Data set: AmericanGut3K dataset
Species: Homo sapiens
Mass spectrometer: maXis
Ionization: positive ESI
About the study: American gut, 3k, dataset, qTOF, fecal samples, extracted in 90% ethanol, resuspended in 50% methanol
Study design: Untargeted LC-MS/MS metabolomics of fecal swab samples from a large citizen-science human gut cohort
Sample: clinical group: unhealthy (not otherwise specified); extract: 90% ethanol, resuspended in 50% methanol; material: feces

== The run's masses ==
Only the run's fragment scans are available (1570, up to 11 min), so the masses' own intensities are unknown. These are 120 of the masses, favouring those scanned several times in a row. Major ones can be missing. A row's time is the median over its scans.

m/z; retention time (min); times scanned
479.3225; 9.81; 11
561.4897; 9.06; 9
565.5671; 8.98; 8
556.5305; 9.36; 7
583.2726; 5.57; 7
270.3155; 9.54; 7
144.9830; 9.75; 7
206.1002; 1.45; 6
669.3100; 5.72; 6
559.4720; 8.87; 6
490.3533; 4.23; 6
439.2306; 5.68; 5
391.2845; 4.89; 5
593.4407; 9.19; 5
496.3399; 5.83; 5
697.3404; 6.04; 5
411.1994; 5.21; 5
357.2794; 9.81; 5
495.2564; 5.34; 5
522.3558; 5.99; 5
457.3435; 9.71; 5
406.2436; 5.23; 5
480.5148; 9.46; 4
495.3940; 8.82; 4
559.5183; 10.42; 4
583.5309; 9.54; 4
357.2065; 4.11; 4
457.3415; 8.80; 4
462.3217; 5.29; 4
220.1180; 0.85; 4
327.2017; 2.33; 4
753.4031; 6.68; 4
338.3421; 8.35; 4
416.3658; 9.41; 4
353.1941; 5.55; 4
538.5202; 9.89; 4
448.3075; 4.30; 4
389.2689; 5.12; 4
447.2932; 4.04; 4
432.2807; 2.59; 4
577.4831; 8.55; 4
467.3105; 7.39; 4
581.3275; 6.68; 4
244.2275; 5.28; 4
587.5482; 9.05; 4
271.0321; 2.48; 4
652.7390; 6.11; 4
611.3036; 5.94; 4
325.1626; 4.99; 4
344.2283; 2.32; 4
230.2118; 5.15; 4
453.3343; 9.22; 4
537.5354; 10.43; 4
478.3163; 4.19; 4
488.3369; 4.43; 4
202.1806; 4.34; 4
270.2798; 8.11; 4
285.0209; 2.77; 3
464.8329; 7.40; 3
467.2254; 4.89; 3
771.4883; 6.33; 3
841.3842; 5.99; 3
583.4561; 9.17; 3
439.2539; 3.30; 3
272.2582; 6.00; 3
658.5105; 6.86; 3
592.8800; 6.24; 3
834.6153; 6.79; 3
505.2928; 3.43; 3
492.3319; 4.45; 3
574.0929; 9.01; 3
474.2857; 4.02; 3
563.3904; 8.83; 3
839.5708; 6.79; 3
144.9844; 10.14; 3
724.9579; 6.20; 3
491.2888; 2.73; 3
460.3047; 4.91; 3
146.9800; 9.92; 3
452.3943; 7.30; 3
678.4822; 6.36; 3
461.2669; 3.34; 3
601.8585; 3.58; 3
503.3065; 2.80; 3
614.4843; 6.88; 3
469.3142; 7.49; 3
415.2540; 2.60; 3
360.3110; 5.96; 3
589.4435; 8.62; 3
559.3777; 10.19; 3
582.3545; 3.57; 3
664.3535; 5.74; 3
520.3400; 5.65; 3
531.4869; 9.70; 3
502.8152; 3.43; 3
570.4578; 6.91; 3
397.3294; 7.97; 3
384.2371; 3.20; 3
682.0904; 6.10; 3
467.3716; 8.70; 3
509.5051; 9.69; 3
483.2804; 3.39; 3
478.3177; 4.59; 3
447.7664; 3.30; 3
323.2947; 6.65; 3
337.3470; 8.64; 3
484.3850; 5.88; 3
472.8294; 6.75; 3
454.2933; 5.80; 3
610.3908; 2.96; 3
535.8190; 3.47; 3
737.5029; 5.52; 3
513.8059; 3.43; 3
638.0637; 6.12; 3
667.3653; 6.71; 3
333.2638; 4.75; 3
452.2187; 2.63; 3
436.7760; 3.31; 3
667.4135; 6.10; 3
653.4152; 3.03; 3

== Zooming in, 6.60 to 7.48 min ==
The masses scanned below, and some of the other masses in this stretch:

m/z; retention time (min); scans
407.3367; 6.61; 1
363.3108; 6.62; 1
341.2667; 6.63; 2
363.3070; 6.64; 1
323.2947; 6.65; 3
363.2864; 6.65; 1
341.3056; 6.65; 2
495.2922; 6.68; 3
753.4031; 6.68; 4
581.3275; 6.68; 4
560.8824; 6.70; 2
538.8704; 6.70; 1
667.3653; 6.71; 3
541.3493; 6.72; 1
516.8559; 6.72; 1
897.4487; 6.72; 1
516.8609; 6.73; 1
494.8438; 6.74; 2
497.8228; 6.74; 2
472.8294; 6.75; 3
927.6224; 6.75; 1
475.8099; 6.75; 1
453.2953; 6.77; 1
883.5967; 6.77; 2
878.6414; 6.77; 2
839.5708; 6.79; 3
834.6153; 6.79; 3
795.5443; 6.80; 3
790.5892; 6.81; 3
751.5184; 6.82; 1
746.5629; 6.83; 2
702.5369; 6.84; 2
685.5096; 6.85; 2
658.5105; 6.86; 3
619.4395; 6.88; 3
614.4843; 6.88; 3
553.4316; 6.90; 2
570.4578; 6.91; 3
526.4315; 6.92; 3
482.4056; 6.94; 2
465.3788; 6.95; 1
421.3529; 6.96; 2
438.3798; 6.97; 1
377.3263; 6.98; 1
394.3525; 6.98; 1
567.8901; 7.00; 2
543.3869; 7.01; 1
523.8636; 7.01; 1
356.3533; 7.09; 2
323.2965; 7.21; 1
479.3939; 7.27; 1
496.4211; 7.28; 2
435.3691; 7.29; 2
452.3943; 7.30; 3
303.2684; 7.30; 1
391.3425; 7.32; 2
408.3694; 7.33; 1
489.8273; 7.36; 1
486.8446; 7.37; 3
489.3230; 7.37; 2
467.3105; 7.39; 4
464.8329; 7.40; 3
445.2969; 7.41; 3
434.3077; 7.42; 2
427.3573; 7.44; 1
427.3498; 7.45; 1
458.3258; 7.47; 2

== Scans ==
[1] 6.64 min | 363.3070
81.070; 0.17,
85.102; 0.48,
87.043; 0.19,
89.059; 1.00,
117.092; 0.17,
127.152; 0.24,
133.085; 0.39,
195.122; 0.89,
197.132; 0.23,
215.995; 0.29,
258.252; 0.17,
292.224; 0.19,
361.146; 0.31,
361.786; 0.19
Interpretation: Small ions: 117.092 C6H13O2+, 89.059 C4H9O2+, 85.102 C6H13+, 81.070 C6H9+. Possible markers: 89.059 (polyethylene glycol unit). No confident formula. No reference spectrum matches.

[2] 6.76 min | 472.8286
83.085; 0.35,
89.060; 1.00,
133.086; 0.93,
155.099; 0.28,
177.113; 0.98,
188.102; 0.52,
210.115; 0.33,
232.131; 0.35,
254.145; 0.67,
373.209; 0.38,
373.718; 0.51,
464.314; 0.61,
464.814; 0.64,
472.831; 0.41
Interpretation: Small ions: 89.060 C4H9O2+, 83.085 C6H11+. Possible markers: 89.060 (polyethylene glycol unit). No confident formula. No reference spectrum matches.

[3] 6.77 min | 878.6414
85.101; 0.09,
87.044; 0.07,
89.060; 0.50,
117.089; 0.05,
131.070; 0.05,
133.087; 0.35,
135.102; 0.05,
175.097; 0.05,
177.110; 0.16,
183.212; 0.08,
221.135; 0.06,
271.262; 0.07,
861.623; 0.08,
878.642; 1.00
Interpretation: C43H92NO16+; most likely C43H88O16 as [M+NH4]+. No structure assigned. This scan alone may not settle the call. Confidence 0.70.
Peak formulas, by exact mass:
  m/z 85.101 C6H13+
  m/z 87.044 C4H7O2+
  m/z 89.060 C4H9O2+
  m/z 131.070 C6H11O3+
  m/z 175.097 C8H15O4+
  m/z 271.262 C17H35O2+
  m/z 878.642 C43H92NO16+ (precursor)
Candidates for C43H88O16 [M+NH4]+, with the chance of each:
  0.30 CCCCCCCCCCCCCOCCOCCOCCOCCOCCOCCOCCOCCOCCOCCOCCOCCOCCOCCOCCO
  0.70 something else

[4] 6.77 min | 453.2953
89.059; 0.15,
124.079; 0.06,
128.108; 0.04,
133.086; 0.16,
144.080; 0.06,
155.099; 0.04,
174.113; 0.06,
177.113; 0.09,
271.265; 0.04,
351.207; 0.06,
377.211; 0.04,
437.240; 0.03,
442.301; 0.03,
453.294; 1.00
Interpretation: Small ions: 89.059 C4H9O2+. Possible markers: 89.059 (polyethylene glycol unit). Candidate ion formulas, none certain: C24H41N2O6+, score 0.10. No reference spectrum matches.

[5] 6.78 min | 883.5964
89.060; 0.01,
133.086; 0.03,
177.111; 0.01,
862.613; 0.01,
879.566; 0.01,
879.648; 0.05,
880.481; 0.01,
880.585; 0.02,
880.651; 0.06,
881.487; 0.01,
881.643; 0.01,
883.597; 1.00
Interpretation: Elutes with scan 3, and the two masses fit one molecule, C43H88O16, as [M+NH4]+ there and [M+Na]+ here. So this ion is probably C43H88NaO16+.

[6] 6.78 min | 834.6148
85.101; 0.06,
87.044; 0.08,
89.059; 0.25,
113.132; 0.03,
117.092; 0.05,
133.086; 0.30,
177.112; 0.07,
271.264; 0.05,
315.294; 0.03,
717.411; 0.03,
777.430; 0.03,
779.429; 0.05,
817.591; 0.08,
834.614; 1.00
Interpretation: [M+NH4]+ of C41H84O15; a weak lead is CCCCCCCCCCCCCOCCOCCOCCOCCOCCOCCOCCOCCOCCOCCOCCOCCOCCOCCO or something close to it. Confidence 0.50. Class: Organooxygen compounds.
Peak formulas, by exact mass:
  m/z 85.101 C6H13+
  m/z 87.044 C4H7O2+
  m/z 89.059 C4H9O2+
  m/z 113.132 C8H17+
  m/z 117.092 C6H13O2+
  m/z 271.264 C17H35O2+
  m/z 817.591 C41H85O15+ (loss of NH3)
  m/z 834.614 C41H88NO15+ (precursor)
Candidates for C41H84O15 [M+NH4]+, with the chance of each:
  0.37 CCCCCCCCCCCCCOCCOCCOCCOCCOCCOCCOCCOCCOCCOCCOCCOCCOCCOCCO
  0.05 CC(C)CCCCCCCCCCOCCOCCOCCOCCOCCOCCOCCOCCOCCOCCOCCOCCOCCOCCO
  0.58 something else

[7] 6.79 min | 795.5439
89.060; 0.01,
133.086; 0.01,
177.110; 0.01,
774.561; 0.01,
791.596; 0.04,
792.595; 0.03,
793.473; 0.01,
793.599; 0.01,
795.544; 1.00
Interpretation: Tentative composition C39H80NaO14+. This ion alone may not settle the call.

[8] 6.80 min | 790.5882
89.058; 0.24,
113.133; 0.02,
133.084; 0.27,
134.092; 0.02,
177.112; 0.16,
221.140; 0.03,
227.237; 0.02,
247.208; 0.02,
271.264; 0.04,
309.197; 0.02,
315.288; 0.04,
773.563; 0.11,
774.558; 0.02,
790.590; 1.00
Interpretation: Tentative composition C39H84NO14+. This scan alone may not settle the call.

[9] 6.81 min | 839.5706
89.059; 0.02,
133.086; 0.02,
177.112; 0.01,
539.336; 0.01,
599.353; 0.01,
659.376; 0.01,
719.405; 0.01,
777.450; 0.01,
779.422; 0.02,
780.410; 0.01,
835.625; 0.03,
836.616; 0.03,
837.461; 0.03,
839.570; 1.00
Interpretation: Elutes with scan 6, and together they fit one molecule, C41H84O15, as [M+NH4]+ there and [M+Na]+ here. So this ion is probably C41H84NaO15+.

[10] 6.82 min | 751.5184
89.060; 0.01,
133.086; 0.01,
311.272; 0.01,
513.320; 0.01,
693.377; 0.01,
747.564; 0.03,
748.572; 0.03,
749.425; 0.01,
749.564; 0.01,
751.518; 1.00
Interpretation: Tentative composition C37H76NaO13+. This ion alone may not settle the call.

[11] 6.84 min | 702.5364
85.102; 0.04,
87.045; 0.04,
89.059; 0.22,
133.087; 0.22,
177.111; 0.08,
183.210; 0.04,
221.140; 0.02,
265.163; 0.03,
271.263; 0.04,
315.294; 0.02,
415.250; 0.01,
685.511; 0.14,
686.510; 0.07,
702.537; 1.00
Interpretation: [M+NH4]+ of C35H72O12; a weak lead is CCCCCCCCCCCCCOCCOCCOCCOCCOCCOCCOCCOCCOCCOCCOCCO or something close to it. Confidence 0.51. Class: Organooxygen compounds.
Peak formulas, by exact mass:
  m/z 85.102 C6H13+
  m/z 87.045 C4H7O2+
  m/z 89.059 C4H9O2+
  m/z 183.210 C13H27+
  m/z 265.163 C12H25O6+
  m/z 271.263 C17H35O2+
  m/z 685.511 C35H73O12+ (loss of NH3)
  m/z 702.537 C35H76NO12+ (precursor)
Candidates for C35H72O12 [M+NH4]+, with the chance of each:
  0.41 CCCCCCCCCCCCCOCCOCCOCCOCCOCCOCCOCCOCCOCCOCCOCCO
  0.07 CC(C)CCCCCCCCCCOCCOCCOCCOCCOCCOCCOCCOCCOCCOCCOCCO
  0.52 something else

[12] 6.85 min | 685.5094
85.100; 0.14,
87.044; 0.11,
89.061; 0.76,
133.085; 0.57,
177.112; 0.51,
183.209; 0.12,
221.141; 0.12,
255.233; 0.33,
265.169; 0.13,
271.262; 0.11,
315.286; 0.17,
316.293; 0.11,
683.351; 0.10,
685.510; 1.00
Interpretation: Elutes with scan 11, and together they fit one molecule, C35H72O12, as [M+NH4]+ there and [M+H]+ here. That would make the ion C35H73O12+.

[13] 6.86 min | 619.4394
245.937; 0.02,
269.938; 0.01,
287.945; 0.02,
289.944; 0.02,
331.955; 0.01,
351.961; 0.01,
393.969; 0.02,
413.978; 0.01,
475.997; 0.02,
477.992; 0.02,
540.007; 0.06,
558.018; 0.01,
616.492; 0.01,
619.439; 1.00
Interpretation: Ion formula C31H64NaO10+; adduct and structure open. This ion alone may not settle the call.

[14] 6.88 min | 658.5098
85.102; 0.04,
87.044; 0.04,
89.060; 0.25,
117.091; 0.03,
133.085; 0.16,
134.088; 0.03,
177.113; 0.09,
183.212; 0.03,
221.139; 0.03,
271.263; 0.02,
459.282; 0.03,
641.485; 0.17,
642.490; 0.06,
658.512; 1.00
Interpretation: [M+NH4]+ of C33H68O11; a weak lead is C13-Alcohol-10-ethoxylate, CCCCCCCCCCCCCOCCOCCOCCOCCOCCOCCOCCOCCOCCOCCO or something close to it. Confidence 0.52. Class: Organooxygen compounds.
Peak formulas, by exact mass:
  m/z 87.044 C4H7O2+
  m/z 89.060 C4H9O2+
  m/z 117.091 C6H13O2+
  m/z 221.139 C13H19NO2+•
  m/z 271.263 C17H35O2+
  m/z 459.282 C20H43O11+
  m/z 641.485 C33H69O11+ (loss of NH3)
  m/z 658.512 C33H72NO11+ (precursor)
Candidates for C33H68O11 [M+NH4]+, with the chance of each:
  0.40 C13-Alcohol-10-ethoxylate, CCCCCCCCCCCCCOCCOCCOCCOCCOCCOCCOCCOCCOCCOCCO
  0.07 CC(C)CCCCCCCCCCOCCOCCOCCOCCOCCOCCOCCOCCOCCOCCO
  0.53 something else

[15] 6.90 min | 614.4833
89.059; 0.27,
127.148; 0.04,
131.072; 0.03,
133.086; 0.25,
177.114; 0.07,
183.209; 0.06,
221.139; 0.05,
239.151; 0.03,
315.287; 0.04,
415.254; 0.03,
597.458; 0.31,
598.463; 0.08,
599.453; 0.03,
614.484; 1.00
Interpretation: Ion formula C31H68NO10+; adduct and structure open. Confidence 0.98. Class: Organooxygen compounds.
Peak formulas, by exact mass:
  m/z 89.059 C4H9O2+
  m/z 127.148 C9H19+
  m/z 183.209 C13H27+
  m/z 221.139 C10H21O5+
  m/z 315.287 C19H39O3+
  m/z 415.254 C18H39O10+
  m/z 597.458 C31H65O10+ (loss of NH3)
  m/z 614.484 C31H68NO10+ (precursor)

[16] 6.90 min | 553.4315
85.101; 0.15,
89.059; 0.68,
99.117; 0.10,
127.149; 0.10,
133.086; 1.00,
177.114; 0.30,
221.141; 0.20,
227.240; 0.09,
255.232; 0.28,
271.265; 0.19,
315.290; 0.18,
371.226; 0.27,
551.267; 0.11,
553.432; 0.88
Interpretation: C29H61O9+; most likely C29H60O9 as [M+H]+. No structure assigned. Confidence 0.91. Class: Organooxygen compounds.
Peak formulas, by exact mass:
  m/z 85.101 C6H13+
  m/z 89.059 C4H9O2+
  m/z 99.117 C7H15+
  m/z 127.149 C9H19+
  m/z 255.232 C16H31O2+
  m/z 315.290 C19H39O3+
  m/z 371.226 C16H35O9+
  m/z 553.432 C29H61O9+ (precursor)
Candidates for C29H60O9 [M+H]+, with the chance of each:
  0.23 CCCCCCCCCCCCCOCCOCCOCCOCCOCCOCCOCCOCCO
  0.77 something else

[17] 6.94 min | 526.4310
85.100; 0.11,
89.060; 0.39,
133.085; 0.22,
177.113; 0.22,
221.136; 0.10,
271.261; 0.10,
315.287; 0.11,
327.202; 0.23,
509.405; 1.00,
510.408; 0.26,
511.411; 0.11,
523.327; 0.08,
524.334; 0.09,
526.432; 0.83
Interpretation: Tentative composition C27H60NO8+. This ion alone may not settle the call. Confidence 0.83.
Peak formulas, by exact mass:
  m/z 327.202 C14H31O8+
  m/z 509.405 C27H57O8+ (loss of NH3)
  m/z 526.432 C27H60NO8+ (precursor)

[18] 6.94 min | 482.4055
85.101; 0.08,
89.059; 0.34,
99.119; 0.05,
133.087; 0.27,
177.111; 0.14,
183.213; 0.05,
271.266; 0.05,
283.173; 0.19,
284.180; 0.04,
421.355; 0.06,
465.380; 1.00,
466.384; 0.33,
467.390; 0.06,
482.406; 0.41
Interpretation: C25H56NO7+; most likely C25H52O7 as [M+NH4]+. No structure assigned. Confidence 0.89. Class: Organooxygen compounds.
Peak formulas, by exact mass:
  m/z 85.101 C6H13+
  m/z 283.173 C12H27O7+
  m/z 465.380 C25H53O7+ (loss of NH3)
  m/z 482.406 C25H56NO7+ (precursor)
Candidates for C25H52O7 [M+NH4]+, with the chance of each:
  0.33 CCCCCCCCCCCCCOCCOCCOCCOCCOCCOCCO
  0.15 CC(C)CCCCCCCCCCOCCOCCOCCOCCOCCOCCO
  0.52 something else

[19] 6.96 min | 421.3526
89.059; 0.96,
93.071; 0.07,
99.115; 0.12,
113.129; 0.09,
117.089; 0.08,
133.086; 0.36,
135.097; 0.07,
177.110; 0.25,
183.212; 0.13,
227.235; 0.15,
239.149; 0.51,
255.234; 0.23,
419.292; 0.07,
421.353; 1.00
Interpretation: C23H49O6+; most likely C23H48O6 as [M+H]+. No structure assigned. Confidence 0.91. Class: Organooxygen compounds. This scan alone may not settle the call.
Peak formulas, by exact mass:
  m/z 93.071 C7H9+
  m/z 239.149 C10H23O6+
  m/z 421.353 C23H49O6+ (precursor)
Candidates for C23H48O6 [M+H]+, with the chance of each:
  0.44 2-[2-[2-[2-(2-tridecoxyethoxy)ethoxy]ethoxy]ethoxy]ethanol, CCCCCCCCCCCCCOCCOCCOCCOCCOCCO
  0.56 something else

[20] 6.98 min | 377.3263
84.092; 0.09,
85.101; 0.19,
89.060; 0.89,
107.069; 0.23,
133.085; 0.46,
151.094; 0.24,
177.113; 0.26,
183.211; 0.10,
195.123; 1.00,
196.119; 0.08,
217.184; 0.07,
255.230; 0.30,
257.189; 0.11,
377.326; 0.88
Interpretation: [M+H]+ of C21H44O5; a weak lead is 2-[2-[2-(2-tridecoxyethoxy)ethoxy]ethoxy]ethanol, CCCCCCCCCCCCCOCCOCCOCCOCCO or something close to it. Confidence 0.56. Class: Organooxygen compounds. This scan alone may not settle the call.
Peak formulas, by exact mass:
  m/z 85.101 C6H13+
  m/z 107.069 C4H11O3+
  m/z 183.211 C13H27+
  m/z 195.123 C8H19O5+
  m/z 377.326 C21H45O5+ (precursor)

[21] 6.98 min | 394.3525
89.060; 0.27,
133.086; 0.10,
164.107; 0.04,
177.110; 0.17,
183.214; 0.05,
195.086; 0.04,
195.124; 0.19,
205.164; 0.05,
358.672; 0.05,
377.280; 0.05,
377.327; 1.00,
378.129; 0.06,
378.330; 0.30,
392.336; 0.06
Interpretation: Comes out with scan 20, and the two masses fit one molecule, C21H44O5, as [M+H]+ there and [M+NH4]+ here. So this ion is probably C21H48NO5+.
Peak formulas, by exact mass:
  m/z 377.327 C21H45O5+ (loss of NH3)

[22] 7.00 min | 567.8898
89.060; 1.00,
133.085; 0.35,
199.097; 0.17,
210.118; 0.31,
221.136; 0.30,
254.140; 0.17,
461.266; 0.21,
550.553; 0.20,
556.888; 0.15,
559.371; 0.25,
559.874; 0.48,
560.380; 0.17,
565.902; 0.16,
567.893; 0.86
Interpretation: Small ions: 89.060 C4H9O2+. Possible markers: 89.060 (polyethylene glycol unit). No confident formula. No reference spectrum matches.

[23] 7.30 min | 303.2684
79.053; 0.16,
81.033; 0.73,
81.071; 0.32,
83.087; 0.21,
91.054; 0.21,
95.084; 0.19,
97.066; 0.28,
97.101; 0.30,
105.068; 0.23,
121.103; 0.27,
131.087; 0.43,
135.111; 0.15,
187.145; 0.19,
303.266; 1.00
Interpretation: Ion formula C21H35O+; adduct and structure open. This scan alone may not settle the call.

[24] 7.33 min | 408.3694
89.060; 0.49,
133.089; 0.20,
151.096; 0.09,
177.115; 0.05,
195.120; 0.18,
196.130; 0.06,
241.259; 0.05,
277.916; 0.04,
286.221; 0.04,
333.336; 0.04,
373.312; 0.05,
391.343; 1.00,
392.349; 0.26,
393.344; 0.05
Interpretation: Tentative composition C22H50NO5+. This scan alone may not settle the call. Confidence 0.73.
Peak formulas, by exact mass:
  m/z 151.096 C6H15O4+
  m/z 391.343 C22H47O5+ (loss of NH3)
Candidates for C22H46O5 [M+NH4]+, with the chance of each:
  0.24 2-[2-[2-(2-tetradecoxyethoxy)ethoxy]ethoxy]ethanol, CCCCCCCCCCCCCCOCCOCCOCCOCCO
  0.76 something else

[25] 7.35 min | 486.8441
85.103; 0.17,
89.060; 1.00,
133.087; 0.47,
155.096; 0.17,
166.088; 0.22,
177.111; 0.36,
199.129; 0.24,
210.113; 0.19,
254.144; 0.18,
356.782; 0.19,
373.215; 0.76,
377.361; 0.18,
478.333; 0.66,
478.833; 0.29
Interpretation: Small ions: 89.060 C4H9O2+. Possible markers: 89.060 (polyethylene glycol unit). No confident formula. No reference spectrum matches.

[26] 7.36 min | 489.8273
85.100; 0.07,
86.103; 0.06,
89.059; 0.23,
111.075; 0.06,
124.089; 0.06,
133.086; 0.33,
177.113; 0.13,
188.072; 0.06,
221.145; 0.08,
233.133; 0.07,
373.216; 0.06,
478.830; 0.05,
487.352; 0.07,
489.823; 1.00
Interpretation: Small ions: 89.059 C4H9O2+. Possible markers: 89.059 (polyethylene glycol unit). No confident formula. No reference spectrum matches.

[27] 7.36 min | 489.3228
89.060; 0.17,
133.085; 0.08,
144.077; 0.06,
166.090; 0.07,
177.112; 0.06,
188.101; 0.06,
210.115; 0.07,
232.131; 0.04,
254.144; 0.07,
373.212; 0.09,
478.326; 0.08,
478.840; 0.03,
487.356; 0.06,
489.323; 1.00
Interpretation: Small ions: 89.060 C4H9O2+. Possible markers: 89.060 (polyethylene glycol unit). No confident formula. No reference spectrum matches.

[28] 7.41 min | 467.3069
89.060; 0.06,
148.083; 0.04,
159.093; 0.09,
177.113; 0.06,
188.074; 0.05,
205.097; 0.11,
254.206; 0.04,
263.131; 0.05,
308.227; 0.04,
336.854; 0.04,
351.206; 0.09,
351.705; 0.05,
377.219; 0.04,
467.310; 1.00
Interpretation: Small ions: 89.060 C4H9O2+. Possible markers: 89.060 (polyethylene glycol unit). No confident formula. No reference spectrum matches.

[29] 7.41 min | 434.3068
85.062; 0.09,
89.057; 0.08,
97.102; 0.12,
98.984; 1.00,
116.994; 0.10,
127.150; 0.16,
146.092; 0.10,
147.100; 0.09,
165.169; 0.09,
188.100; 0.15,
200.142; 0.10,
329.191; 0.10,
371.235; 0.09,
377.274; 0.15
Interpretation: Small ions: 97.102 C7H13+. No confident formula. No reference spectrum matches.

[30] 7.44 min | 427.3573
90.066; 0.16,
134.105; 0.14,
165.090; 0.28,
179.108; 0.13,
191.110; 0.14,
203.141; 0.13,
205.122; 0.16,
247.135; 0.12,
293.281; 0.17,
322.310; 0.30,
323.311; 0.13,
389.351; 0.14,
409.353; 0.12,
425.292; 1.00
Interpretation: Tentative composition C29H47O2+.

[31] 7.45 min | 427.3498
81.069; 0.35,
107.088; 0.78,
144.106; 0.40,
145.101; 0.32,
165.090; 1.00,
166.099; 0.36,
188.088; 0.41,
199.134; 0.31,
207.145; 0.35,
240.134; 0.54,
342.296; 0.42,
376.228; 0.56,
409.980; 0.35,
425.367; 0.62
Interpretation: Small ions: 145.101 C11H13+, 81.069 C6H9+. No confident formula. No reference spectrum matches.

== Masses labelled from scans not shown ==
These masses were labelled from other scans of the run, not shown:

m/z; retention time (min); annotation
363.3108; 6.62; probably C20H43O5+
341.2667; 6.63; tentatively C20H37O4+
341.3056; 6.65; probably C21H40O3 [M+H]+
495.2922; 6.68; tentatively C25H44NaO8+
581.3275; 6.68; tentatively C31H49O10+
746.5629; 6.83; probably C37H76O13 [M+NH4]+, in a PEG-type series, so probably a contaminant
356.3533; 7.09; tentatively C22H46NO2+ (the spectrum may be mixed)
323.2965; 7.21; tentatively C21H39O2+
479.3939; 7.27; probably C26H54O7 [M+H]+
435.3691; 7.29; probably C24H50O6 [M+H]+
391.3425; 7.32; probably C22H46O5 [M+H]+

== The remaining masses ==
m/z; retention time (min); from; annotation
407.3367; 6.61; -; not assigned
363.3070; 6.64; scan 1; not assigned
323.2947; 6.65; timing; probably [M+H-H2O]+ of the molecule that gives 341.3056 (C21H40O3)
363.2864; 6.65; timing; probably [M+Na]+ of the molecule that gives 341.3056 (C21H40O3)
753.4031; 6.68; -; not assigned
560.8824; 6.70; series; likely an ethoxylated polymer, in a series 44.026 Da apart in neutral mass
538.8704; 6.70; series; likely an ethoxylated polymer, in a series 44.026 Da apart in neutral mass
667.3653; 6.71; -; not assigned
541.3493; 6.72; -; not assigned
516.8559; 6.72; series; likely an ethoxylated polymer, in a series 44.026 Da apart in neutral mass
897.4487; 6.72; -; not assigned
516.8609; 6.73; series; likely an ethoxylated polymer, in a series 44.026 Da apart in neutral mass
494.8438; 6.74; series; likely an ethoxylated polymer, in a series 44.026 Da apart in neutral mass
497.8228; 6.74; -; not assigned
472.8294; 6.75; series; likely an ethoxylated polymer, in a series 44.026 Da apart in neutral mass
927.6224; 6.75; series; likely an ethoxylated polymer, in a series 44.026 Da apart in neutral mass
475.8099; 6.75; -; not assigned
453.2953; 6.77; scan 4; not assigned
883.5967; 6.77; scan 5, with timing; probably [M+Na]+ of the molecule that gives 878.6414 (C43H88O16), in a PEG-type series, so probably a contaminant
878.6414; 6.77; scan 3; probably C43H88O16 [M+NH4]+, in a PEG-type series, so probably a contaminant
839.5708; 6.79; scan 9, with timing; probably [M+Na]+ of the molecule that gives 834.6153 (C41H84O15), usually a lab contaminant
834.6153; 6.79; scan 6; tentatively CCCCCCCCCCCCCOCCOCCOCCOCCOCCOCCOCCOCCOCCOCCOCCOCCOCCOCCO or an isomer, C41H84O15 [M+NH4]+, usually a lab contaminant
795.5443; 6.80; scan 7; tentatively C39H80NaO14+, in a PEG-type series, so probably a contaminant
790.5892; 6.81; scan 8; tentatively C39H84NO14+, in a PEG-type series, so probably a contaminant
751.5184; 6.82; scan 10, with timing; probably [M+Na]+ of the molecule that gives 746.5629 (C37H76O13), in a PEG-type series, so probably a contaminant
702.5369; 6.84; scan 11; tentatively CCCCCCCCCCCCCOCCOCCOCCOCCOCCOCCOCCOCCOCCOCCOCCO or an isomer, C35H72O12 [M+NH4]+, usually a lab contaminant
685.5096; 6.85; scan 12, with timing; probably [M+H]+ of the molecule that gives 702.5369 (C35H72O12), usually a lab contaminant
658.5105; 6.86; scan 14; tentatively C13-Alcohol-10-ethoxylate or an isomer, C33H68O11 [M+NH4]+, usually a lab contaminant
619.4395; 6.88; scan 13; probably C31H64NaO10+
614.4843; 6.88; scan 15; C31H68NO10+, in a PEG-type series, so probably a contaminant
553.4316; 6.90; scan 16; probably C29H60O9 [M+H]+
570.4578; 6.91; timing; probably [M+NH4]+ of the molecule that gives 553.4316 (C29H60O9)
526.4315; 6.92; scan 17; tentatively C27H60NO8+, in a PEG-type series, so probably a contaminant
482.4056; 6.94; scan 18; probably C25H52O7 [M+NH4]+, in a PEG-type series, so probably a contaminant
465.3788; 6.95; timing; probably [M+H]+ of the molecule that gives 482.4056 (C25H52O7), in a PEG-type series, so probably a contaminant
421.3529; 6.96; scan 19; probably C23H48O6 [M+H]+
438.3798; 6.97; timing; probably [M+NH4]+ of the molecule that gives 421.3529 (C23H48O6)
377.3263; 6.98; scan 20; tentatively 2-[2-[2-(2-tridecoxyethoxy)ethoxy]ethoxy]ethanol or an isomer, C21H44O5 [M+H]+, usually a lab contaminant
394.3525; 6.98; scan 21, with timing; probably [M+NH4]+ of the molecule that gives 377.3263 (C21H44O5), usually a lab contaminant
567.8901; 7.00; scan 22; not assigned
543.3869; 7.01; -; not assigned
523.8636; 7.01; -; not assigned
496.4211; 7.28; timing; probably [M+NH4]+ of the molecule that gives 479.3939 (C26H54O7)
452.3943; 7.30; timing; probably [M+NH4]+ of the molecule that gives 435.3691 (C24H50O6)
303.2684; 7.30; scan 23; probably C21H35O+
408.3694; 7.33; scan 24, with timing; probably [M+NH4]+ of the molecule that gives 391.3425 (C22H46O5)
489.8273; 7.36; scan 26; not assigned
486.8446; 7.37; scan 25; not assigned
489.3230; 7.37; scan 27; not assigned
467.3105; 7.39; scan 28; not assigned
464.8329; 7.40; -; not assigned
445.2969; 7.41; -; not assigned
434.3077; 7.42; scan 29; not assigned
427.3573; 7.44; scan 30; tentatively C29H47O2+
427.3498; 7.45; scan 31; not assigned
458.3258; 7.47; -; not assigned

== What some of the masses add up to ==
- At 6.65 min, 3 masses probably come from one molecule, C21H40O3: 341.3056 [M+H]+, 363.2864 [M+Na]+ and 323.2947 [M+H-H2O]+.
- At 6.77 min, 2 masses probably come from one molecule, C43H88O16, in a PEG-type series, so probably a contaminant: 878.6414 [M+NH4]+ and 883.5967 [M+Na]+.
- At 6.79 min, 2 masses probably come from one molecule, tentatively CCCCCCCCCCCCCOCCOCCOCCOCCOCCOCCOCCOCCOCCOCCOCCOCCOCCOCCO or an isomer (C41H84O15), usually a lab contaminant: 834.6153 [M+NH4]+ and 839.5708 [M+Na]+.
- At 6.83 min, 2 masses probably come from one molecule, C37H76O13, in a PEG-type series, so probably a contaminant: 746.5629 [M+NH4]+ and 751.5184 [M+Na]+.
- At 6.84 min, 2 masses probably come from one molecule, tentatively CCCCCCCCCCCCCOCCOCCOCCOCCOCCOCCOCCOCCOCCOCCOCCO or an isomer (C35H72O12), usually a lab contaminant: 702.5369 [M+NH4]+ and 685.5096 [M+H]+.
- At 6.90 min, 2 masses probably come from one molecule, C29H60O9: 553.4316 [M+H]+ and 570.4578 [M+NH4]+.
- At 6.94 min, 2 masses probably come from one molecule, C25H52O7, in a PEG-type series, so probably a contaminant: 482.4056 [M+NH4]+ and 465.3788 [M+H]+.
- At 6.96 min, 2 masses probably come from one molecule, C23H48O6: 421.3529 [M+H]+ and 438.3798 [M+NH4]+.
- At 6.98 min, 2 masses probably come from one molecule, tentatively 2-[2-[2-(2-tridecoxyethoxy)ethoxy]ethoxy]ethanol or an isomer (C21H44O5), usually a lab contaminant: 377.3263 [M+H]+ and 394.3525 [M+NH4]+.
- At 7.27 min, 2 masses probably come from one molecule, C26H54O7: 479.3939 [M+H]+ and 496.4211 [M+NH4]+.
- At 7.29 min, 2 masses probably come from one molecule, C24H50O6: 435.3691 [M+H]+ and 452.3943 [M+NH4]+.
- At 7.32 min, 2 masses probably come from one molecule, C22H46O5: 391.3425 [M+H]+ and 408.3694 [M+NH4]+.